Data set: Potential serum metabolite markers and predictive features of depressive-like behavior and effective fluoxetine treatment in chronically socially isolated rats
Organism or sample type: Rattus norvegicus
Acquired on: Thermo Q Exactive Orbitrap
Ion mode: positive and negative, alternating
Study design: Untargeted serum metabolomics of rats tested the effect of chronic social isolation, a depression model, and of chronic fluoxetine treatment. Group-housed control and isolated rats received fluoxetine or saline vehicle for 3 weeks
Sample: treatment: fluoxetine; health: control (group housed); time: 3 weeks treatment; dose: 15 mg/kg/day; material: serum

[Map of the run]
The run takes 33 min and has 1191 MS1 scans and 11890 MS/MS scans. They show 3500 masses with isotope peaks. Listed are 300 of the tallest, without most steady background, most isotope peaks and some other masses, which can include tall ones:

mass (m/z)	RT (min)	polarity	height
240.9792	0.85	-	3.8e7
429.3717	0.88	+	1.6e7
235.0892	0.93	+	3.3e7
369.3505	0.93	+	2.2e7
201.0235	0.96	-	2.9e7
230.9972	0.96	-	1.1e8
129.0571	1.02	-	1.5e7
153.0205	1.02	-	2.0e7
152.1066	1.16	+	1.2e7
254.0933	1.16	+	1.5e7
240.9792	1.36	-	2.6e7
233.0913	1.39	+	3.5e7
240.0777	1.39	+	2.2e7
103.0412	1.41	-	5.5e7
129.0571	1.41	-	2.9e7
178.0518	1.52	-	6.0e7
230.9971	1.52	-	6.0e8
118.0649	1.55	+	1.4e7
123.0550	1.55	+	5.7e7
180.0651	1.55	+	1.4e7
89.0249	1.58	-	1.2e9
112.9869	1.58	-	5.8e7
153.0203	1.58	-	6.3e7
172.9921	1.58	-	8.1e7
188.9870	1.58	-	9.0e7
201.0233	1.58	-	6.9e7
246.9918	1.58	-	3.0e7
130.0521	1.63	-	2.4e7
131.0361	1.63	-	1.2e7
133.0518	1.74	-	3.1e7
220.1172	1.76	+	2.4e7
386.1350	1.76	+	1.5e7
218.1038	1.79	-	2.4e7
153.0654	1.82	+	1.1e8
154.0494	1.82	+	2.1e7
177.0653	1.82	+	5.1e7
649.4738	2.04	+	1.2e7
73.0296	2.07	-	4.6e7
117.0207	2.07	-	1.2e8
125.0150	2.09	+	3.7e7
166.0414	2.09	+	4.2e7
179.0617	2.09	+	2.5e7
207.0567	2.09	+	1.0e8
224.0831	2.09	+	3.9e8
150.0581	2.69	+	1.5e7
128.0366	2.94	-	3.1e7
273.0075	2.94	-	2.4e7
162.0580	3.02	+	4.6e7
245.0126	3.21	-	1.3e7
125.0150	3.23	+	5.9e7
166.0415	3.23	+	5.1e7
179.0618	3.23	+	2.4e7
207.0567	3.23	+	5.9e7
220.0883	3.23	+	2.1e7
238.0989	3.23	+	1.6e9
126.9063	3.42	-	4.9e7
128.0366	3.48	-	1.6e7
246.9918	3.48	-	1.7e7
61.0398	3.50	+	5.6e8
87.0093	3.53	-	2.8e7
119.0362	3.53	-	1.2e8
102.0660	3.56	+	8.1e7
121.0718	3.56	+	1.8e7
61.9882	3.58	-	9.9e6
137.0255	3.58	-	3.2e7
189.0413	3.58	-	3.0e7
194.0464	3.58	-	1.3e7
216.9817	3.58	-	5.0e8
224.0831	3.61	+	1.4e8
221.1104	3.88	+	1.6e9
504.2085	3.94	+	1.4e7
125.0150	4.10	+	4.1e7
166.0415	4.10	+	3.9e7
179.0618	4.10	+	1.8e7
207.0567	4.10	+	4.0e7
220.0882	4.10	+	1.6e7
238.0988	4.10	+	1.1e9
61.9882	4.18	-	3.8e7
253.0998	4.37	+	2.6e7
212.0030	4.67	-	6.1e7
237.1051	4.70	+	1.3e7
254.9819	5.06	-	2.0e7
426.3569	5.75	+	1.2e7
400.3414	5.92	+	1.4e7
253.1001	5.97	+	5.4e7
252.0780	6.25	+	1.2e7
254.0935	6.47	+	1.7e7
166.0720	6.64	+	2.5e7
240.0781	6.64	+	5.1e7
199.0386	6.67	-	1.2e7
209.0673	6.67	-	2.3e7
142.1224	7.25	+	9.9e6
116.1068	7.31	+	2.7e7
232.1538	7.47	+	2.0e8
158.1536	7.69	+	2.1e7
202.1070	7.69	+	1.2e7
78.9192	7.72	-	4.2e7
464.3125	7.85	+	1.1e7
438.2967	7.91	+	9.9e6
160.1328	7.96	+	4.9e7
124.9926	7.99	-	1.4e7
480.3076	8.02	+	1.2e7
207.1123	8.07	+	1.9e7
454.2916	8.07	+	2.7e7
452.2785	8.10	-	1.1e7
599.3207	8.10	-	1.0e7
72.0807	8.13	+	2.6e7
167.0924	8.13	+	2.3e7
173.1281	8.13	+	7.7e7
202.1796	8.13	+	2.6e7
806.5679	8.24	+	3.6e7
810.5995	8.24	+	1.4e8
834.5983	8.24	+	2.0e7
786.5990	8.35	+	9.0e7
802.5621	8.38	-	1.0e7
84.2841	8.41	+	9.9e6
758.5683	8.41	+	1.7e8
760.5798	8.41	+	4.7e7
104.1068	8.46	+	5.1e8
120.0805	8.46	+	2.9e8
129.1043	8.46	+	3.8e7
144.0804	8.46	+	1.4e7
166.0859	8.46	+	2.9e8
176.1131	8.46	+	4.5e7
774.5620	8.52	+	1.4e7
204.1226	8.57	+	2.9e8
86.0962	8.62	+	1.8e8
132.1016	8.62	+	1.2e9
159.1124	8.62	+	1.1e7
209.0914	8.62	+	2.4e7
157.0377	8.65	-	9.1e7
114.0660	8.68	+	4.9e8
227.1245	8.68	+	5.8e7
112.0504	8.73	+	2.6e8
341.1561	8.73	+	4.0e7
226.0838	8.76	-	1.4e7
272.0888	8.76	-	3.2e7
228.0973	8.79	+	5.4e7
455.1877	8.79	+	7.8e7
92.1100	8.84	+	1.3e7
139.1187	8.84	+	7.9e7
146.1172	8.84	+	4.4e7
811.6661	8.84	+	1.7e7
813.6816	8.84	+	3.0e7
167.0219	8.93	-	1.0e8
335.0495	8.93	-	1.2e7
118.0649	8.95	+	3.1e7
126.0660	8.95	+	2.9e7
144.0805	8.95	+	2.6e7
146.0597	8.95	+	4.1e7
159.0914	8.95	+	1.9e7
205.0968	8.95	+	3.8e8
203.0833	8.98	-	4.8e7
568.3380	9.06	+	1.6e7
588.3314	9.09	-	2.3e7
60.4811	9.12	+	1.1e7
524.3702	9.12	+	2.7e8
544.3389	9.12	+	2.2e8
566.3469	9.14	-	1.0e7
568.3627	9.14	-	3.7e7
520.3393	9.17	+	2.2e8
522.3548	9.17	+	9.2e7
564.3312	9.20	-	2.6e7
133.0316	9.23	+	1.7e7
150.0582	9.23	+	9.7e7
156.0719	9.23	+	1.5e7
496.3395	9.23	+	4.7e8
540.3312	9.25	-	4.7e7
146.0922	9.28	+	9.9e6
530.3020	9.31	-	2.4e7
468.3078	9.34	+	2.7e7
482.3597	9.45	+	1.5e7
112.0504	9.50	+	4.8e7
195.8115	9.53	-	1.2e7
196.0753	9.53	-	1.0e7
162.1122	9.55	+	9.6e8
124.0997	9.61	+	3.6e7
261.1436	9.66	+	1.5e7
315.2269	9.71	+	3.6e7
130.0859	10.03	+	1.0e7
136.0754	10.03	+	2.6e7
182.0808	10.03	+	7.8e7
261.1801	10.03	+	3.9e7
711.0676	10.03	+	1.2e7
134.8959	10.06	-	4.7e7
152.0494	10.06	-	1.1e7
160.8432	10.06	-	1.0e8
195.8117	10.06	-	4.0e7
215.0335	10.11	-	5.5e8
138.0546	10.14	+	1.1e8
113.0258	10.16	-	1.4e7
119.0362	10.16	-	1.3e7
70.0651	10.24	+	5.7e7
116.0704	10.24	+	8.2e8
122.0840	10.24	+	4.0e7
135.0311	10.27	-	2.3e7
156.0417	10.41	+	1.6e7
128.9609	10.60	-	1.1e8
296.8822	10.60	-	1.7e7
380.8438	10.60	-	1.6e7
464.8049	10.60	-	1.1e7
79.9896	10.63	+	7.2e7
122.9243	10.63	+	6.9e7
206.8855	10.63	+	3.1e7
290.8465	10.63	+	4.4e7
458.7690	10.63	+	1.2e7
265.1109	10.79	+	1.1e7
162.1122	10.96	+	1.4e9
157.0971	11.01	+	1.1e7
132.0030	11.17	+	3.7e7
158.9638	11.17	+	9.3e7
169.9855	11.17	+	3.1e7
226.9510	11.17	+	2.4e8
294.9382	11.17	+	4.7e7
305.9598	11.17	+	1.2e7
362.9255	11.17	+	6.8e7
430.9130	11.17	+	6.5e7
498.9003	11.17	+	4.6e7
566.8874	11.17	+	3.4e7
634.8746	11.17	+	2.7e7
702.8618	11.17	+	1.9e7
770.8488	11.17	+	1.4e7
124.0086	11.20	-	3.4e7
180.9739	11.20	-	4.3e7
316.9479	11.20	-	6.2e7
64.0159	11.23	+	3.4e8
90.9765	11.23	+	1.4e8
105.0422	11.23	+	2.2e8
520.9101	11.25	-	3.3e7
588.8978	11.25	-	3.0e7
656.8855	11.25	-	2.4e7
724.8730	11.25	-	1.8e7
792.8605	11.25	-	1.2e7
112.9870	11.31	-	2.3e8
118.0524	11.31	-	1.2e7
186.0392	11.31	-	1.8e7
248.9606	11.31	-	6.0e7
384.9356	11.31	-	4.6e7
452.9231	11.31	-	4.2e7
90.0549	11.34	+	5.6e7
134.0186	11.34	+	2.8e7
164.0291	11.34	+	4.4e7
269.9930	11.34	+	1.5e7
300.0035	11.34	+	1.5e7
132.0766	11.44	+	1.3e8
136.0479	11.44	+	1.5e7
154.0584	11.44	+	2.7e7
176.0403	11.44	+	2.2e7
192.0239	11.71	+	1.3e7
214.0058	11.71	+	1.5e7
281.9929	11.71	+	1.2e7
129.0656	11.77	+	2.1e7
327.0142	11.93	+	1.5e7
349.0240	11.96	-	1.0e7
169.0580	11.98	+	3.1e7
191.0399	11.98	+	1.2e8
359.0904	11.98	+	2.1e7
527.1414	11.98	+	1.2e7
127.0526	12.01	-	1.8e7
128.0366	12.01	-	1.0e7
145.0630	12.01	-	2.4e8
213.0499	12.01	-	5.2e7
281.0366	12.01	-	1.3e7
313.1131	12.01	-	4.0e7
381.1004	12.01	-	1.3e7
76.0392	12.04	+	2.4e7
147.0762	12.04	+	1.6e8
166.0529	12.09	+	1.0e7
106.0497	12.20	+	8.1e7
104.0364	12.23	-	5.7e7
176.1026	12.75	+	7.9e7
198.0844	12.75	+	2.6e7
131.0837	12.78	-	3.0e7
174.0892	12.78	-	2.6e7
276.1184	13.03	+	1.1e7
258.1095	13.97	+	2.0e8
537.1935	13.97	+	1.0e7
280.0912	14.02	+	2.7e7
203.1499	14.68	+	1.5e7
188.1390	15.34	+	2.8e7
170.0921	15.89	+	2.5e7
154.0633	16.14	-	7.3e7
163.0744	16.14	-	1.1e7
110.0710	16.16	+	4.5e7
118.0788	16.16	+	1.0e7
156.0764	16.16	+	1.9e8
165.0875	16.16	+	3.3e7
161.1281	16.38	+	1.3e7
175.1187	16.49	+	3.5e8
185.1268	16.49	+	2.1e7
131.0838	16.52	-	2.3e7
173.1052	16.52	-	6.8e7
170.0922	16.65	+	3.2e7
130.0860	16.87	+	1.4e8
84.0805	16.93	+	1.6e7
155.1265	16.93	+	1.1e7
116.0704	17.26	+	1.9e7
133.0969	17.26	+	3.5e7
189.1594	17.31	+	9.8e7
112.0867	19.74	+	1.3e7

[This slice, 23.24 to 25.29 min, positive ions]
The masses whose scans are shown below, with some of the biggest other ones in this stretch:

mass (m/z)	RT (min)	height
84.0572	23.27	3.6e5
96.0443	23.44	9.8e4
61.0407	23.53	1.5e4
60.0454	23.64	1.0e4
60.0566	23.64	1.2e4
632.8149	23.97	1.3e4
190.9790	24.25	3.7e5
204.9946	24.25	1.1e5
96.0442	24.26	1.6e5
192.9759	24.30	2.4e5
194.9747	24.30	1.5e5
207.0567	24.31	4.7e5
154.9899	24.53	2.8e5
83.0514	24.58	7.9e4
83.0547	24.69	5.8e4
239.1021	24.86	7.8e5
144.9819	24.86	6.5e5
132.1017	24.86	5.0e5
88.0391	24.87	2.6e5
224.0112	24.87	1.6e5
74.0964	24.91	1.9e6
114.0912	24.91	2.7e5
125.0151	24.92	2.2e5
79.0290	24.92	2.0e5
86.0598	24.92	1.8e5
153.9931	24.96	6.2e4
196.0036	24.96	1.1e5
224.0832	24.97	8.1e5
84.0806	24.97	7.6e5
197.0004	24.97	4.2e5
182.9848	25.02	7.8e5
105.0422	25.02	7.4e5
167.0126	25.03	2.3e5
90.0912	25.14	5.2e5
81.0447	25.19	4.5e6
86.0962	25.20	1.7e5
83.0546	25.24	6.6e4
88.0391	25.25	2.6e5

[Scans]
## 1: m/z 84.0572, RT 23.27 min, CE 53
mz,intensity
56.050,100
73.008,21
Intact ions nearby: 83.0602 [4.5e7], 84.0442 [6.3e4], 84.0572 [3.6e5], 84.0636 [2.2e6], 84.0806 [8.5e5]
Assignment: Best ion formula, uncertain: C3H6N3+. The spectrum may be mixed.

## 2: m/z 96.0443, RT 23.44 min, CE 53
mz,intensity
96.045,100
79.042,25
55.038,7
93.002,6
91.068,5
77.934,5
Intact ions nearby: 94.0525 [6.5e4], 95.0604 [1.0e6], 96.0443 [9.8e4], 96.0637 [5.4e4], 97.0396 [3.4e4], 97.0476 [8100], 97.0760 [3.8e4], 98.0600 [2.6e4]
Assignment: Composition C5H6NO+; not identified further. May be an in-source fragment. Confidence 0.92.
Peak formulas, by exact mass: 79.042 = C5H5N+•; 96.045 = C5H6NO+ (precursor)

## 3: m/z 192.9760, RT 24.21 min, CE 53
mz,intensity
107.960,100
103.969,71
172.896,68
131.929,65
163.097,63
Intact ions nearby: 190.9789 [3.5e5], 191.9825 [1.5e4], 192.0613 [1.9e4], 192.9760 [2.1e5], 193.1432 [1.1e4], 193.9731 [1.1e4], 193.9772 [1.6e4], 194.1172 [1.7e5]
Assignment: Likely inorganic or metal-containing ion. Confidence 0.65.

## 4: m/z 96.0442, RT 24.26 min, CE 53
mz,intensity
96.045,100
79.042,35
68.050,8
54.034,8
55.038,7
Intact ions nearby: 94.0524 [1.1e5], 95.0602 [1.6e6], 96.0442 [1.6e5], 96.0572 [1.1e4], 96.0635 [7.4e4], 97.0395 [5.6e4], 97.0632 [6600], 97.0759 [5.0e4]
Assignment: Composition C5H6NO+; not identified further. May be an in-source fragment. Confidence 1.00.
Peak formulas, by exact mass: 54.034 = C3H4N+ (loss of C2H2O); 68.050 = C4H6N+ (loss of CO); 79.042 = C5H5N+•; 96.045 = C5H6NO+ (precursor)

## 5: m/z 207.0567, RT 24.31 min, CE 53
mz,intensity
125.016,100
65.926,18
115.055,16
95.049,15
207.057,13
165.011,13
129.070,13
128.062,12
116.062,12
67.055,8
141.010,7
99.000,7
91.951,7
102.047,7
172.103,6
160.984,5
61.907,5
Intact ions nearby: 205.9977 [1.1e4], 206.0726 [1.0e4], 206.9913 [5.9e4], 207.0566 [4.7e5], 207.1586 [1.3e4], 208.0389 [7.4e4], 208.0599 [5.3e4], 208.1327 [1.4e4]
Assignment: Composition C12H12ClO+; not identified further. A better scan would help confirm this. Confidence 0.97.
Peak formulas, by exact mass: 67.055 = C5H7+; 95.049 = C6H7O+; 99.000 = C5H4Cl+; 115.055 = C9H7+ (loss of C3H5ClO); 116.062 = C9H8+•; 125.016 = C7H6Cl+ (loss of C5H6O); 128.062 = C10H8+•; 129.070 = C10H9+ (loss of C2H3ClO); 141.010 = C7H6ClO+ (loss of C5H6); 165.011 = C9H6ClO+ (loss of C3H6); 207.057 = C12H12ClO+ (precursor)

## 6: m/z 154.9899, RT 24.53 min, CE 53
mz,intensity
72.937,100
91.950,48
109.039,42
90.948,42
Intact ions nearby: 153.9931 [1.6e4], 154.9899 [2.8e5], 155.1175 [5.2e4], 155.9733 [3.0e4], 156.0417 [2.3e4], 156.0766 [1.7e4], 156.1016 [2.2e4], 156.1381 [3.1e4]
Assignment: Likely inorganic or metal-containing ion. Confidence 0.65.

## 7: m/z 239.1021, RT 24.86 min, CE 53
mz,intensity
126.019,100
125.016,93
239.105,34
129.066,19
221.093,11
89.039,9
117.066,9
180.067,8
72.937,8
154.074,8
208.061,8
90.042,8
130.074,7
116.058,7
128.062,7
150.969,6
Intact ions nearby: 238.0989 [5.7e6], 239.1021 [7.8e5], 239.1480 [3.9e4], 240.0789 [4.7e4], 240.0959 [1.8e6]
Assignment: Composition C13H17ClNO+; not identified further. What was isolated is the M+1 isotope of that ion.

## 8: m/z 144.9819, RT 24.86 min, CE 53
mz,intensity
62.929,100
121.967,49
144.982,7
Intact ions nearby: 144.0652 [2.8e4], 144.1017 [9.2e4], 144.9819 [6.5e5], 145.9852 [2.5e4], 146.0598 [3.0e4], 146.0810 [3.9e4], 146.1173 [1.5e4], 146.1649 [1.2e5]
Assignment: Likely inorganic or metal-containing ion. Confidence 0.80.

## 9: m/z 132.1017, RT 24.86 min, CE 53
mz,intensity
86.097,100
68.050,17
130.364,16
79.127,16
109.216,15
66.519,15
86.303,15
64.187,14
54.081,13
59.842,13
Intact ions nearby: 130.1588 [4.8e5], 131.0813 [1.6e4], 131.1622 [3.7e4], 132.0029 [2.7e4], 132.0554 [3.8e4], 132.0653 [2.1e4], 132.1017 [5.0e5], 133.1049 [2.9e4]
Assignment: Likely formula C6H13NO2 ([M+H]+, ion C6H14NO2+). Some main peaks are unassigned, so the spectrum may be mixed.

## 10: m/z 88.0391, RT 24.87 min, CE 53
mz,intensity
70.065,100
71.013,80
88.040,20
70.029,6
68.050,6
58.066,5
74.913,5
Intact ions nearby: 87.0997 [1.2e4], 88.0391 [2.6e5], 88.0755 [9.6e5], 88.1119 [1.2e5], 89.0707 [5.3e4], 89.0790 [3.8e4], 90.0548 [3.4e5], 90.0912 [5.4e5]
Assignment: Composition C3H6NO2+; not identified further. The spectrum may be mixed.

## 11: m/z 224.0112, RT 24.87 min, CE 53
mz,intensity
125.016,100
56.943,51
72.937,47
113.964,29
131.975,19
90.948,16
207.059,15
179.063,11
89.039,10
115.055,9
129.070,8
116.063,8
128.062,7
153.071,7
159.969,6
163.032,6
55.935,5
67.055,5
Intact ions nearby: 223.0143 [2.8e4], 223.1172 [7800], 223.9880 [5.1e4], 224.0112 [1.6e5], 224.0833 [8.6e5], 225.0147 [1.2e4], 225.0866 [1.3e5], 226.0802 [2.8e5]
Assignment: Unknown. The spectrum may be mixed.

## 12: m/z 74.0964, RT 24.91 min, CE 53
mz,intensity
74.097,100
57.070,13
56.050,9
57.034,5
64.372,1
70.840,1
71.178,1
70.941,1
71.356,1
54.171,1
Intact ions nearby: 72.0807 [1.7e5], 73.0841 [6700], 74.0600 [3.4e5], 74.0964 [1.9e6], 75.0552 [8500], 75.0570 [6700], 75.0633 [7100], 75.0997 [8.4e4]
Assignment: Composition C4H12N+; not identified further.

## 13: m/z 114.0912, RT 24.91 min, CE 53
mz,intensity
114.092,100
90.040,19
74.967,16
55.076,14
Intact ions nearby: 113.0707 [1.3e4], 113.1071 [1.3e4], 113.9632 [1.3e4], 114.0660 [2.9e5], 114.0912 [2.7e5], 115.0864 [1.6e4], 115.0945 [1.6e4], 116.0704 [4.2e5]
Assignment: Composition C6H12NO+; not identified further. The spectrum may be mixed.

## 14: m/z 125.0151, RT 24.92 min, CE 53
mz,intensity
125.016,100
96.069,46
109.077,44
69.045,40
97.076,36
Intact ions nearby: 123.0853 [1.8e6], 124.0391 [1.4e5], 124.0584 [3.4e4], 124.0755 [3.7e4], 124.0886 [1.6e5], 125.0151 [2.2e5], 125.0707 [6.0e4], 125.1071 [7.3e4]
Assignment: Composition C7H6Cl+; not identified further. May be an in-source fragment.

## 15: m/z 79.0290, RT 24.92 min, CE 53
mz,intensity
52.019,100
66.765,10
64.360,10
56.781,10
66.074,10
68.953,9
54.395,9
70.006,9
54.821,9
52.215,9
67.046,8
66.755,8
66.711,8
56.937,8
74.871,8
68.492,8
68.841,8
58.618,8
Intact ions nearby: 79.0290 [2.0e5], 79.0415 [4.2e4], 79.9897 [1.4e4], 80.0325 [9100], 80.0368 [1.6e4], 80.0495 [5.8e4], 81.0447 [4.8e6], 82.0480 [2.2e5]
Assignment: Best ion formula, uncertain: C4H3N2+. Confidence 0.71.
Peak formulas, by exact mass: 52.019 = C3H2N+ (loss of HCN)
Candidates for C4H2N2 [M+H]+, with the chance of each: fumaronitrile, N#CC=CC#N (0.17); 2,6-diazabicyclo[2.2.0]hexa-1(6),2,4-triene, c1nc2ncc1-2 (0.03); not listed (0.80)

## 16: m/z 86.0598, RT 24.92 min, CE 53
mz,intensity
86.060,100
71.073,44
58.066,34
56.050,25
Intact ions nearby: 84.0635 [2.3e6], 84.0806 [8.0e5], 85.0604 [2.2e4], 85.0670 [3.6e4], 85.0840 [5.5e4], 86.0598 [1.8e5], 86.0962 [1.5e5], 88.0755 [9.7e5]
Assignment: Likely formula C4H7NO ([M+H]+, ion C4H8NO+). Confidence 0.88.
Peak formulas, by exact mass: 56.050 = C3H6N+ (loss of CH2O); 58.066 = C3H8N+ (loss of CO); 86.060 = C4H8NO+ (precursor)
Candidates for C4H7NO [M+H]+, with the chance of each: 2-Pyrrolidinone, OC1=NCCC1 (0.13); 1-(aziridin-1-yl)ethanone, CC(=O)N1CC1 (0.04); not listed (0.83)

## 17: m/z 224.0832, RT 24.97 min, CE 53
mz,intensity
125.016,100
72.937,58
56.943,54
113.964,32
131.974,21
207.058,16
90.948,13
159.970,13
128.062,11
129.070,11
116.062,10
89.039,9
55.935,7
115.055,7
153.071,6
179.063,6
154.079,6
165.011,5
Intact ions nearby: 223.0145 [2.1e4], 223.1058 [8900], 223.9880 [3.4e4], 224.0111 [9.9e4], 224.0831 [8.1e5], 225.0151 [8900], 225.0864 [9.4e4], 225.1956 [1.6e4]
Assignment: Composition C12H15ClNO+; not identified further. Some main peaks are unassigned, so the spectrum may be mixed.

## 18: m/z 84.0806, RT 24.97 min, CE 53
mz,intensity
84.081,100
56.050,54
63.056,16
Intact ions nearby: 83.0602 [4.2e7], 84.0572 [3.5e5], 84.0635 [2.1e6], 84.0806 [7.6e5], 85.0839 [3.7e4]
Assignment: Likely formula C5H9N ([M+H]+, ion C5H10N+). A better scan would help confirm this. Confidence 0.71. The spectrum may be mixed.
Peak formulas, by exact mass: 56.050 = C3H6N+ (loss of C2H4); 84.081 = C5H10N+ (precursor)
Candidates for C5H9N [M+H]+, with the chance of each: Pentanenitrile, CCCCC#N (0.33); 2-Methylbutyronitrile, CCC(C)C#N (0.11); not listed (0.56)

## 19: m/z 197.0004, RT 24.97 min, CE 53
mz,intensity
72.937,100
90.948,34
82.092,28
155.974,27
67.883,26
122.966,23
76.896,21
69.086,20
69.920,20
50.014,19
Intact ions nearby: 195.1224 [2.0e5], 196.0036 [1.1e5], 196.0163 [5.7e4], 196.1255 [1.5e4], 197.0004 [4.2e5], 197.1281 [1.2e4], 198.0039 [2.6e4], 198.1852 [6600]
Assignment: Likely inorganic or metal-containing ion. Confidence 0.65.

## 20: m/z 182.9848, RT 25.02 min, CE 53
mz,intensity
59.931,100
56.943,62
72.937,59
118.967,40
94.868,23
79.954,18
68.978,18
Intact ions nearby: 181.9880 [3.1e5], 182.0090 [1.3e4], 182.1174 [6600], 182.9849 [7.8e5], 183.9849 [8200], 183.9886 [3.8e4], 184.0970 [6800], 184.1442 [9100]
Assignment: Likely inorganic or metal-containing ion. Confidence 0.80.

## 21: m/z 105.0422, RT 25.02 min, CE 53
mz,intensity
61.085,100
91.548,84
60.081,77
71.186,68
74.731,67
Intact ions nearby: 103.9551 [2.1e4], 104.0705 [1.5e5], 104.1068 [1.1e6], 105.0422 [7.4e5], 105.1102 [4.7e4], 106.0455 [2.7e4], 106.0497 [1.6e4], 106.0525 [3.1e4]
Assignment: Best ion formula, uncertain: C4H6N2Na+. Another ion of the same compound would help confirm this. Some main peaks are unassigned, so the spectrum may be mixed.

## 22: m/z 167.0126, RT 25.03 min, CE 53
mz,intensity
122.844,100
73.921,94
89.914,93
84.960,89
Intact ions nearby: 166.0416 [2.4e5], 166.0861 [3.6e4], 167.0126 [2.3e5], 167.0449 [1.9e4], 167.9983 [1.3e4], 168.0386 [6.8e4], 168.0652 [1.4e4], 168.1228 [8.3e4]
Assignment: Likely inorganic or metal-containing ion. Confidence 0.65.

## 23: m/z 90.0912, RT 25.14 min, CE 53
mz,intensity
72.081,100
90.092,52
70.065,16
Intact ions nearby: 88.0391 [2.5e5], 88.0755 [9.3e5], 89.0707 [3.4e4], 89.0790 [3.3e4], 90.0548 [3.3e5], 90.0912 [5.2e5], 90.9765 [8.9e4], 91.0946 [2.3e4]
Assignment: Tentatively Dimethylethanolamine, CN(C)CCO or a related isomer (C4H11NO, [M+H]+). Confidence 0.52. Likely class: Organonitrogen compounds.
Peak formulas, by exact mass: 72.081 = C4H10N+ (loss of H2O); 90.092 = C4H12NO+ (precursor)
Candidates for C4H11NO [M+H]+, with the chance of each: Dimethylethanolamine, CN(C)CCO (0.45); not listed (0.55)

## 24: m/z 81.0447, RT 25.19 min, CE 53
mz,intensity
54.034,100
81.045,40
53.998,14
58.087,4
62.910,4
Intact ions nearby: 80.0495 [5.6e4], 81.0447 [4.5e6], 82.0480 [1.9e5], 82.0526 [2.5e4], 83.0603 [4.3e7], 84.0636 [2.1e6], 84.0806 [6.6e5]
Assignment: Composition C4H5N2+; not identified further. Confidence 0.96.
Peak formulas, by exact mass: 54.034 = C3H4N+ (loss of HCN); 81.045 = C4H5N2+ (precursor)
Candidates for C4H4N2 [M+H]+, with the chance of each: Pyrimidine, c1cncnc1 (0.14); Pyrazine, c1cnccn1 (0.07); Pyridazine, c1ccnnc1 (0.03); not listed (0.76)

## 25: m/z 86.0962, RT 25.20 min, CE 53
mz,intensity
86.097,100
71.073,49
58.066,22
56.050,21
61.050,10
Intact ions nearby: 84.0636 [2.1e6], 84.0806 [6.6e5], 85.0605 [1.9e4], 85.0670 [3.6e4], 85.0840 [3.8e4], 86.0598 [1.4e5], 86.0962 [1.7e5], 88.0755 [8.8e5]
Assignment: Composition C5H12N+; not identified further. Confidence 1.00. Likely class: Organonitrogen compounds.
Peak formulas, by exact mass: 56.050 = C3H6N+ (loss of C2H6); 58.066 = C3H8N+ (loss of C2H4); 86.097 = C5H12N+ (precursor)

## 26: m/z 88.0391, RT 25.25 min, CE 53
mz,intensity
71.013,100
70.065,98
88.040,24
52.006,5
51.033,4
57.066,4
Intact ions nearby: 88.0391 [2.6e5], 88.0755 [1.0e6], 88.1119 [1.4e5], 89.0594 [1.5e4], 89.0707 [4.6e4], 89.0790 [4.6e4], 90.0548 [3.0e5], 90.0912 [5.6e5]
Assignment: Composition C3H6NO2+; not identified further. Confidence 1.00.
Peak formulas, by exact mass: 71.013 = C3H3O2+ (loss of NH3); 88.040 = C3H6NO2+ (precursor)

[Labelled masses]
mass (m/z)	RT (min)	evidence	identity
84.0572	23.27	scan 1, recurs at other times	tentatively C3H6N3+ (the spectrum may be mixed) (perhaps background, or a peak's tail)
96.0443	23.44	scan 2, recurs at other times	C5H6NO+ (perhaps background, or a peak's tail)
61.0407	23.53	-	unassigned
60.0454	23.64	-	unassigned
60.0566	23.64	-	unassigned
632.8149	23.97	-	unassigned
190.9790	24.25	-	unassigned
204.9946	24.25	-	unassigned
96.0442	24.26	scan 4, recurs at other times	C5H6NO+ (perhaps background, or a peak's tail)
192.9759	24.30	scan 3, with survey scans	probably an isotope peak of 190.9790
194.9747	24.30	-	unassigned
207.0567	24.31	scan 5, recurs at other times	probably C12H12ClO+ (perhaps background, or a peak's tail)
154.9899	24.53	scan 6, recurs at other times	probably an inorganic or metal-containing ion (perhaps background, or a peak's tail)
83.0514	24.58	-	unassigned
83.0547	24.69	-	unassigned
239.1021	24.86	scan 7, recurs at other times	perhaps an isotope peak of C13H17ClNO+ (perhaps background, or a peak's tail)
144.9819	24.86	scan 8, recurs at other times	probably an inorganic or metal-containing ion (perhaps background, or a peak's tail)
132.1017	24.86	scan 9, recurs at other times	probably C6H13NO2 [M+H]+ (the spectrum may be mixed) (perhaps background, or a peak's tail)
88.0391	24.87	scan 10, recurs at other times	probably C3H6NO2+ (the spectrum may be mixed) (perhaps background, or a peak's tail)
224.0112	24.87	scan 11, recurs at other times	unassigned (perhaps background, or a peak's tail)
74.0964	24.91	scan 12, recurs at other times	probably C4H12N+ (perhaps background, or a peak's tail)
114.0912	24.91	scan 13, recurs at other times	probably C6H12NO+ (the spectrum may be mixed) (perhaps background, or a peak's tail)
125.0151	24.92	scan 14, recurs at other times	probably C7H6Cl+ (perhaps background, or a peak's tail)
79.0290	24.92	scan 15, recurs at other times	tentatively C4H3N2+ (perhaps background, or a peak's tail)
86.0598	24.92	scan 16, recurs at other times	probably C4H7NO [M+H]+ (perhaps background, or a peak's tail)
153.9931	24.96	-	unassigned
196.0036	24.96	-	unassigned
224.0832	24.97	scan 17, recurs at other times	probably C12H15ClNO+ (the spectrum may be mixed) (perhaps background, or a peak's tail)
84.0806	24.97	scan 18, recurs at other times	probably C5H9N [M+H]+ (the spectrum may be mixed) (perhaps background, or a peak's tail)
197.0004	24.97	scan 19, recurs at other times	probably an inorganic or metal-containing ion (perhaps background, or a peak's tail)
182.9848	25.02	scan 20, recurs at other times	probably an inorganic or metal-containing ion (perhaps background, or a peak's tail)
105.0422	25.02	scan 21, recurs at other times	tentatively C4H6N2Na+ (the spectrum may be mixed) (perhaps background, or a peak's tail)
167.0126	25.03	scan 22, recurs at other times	probably an inorganic or metal-containing ion (perhaps background, or a peak's tail)
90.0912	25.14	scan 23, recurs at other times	tentatively Dimethylethanolamine or an isomer, C4H11NO [M+H]+ (perhaps background, or a peak's tail)
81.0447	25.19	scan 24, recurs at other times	C4H5N2+ (perhaps background, or a peak's tail)
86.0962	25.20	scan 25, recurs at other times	C5H12N+ (perhaps background, or a peak's tail)
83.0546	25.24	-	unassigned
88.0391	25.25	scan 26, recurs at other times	C3H6NO2+ (perhaps background, or a peak's tail)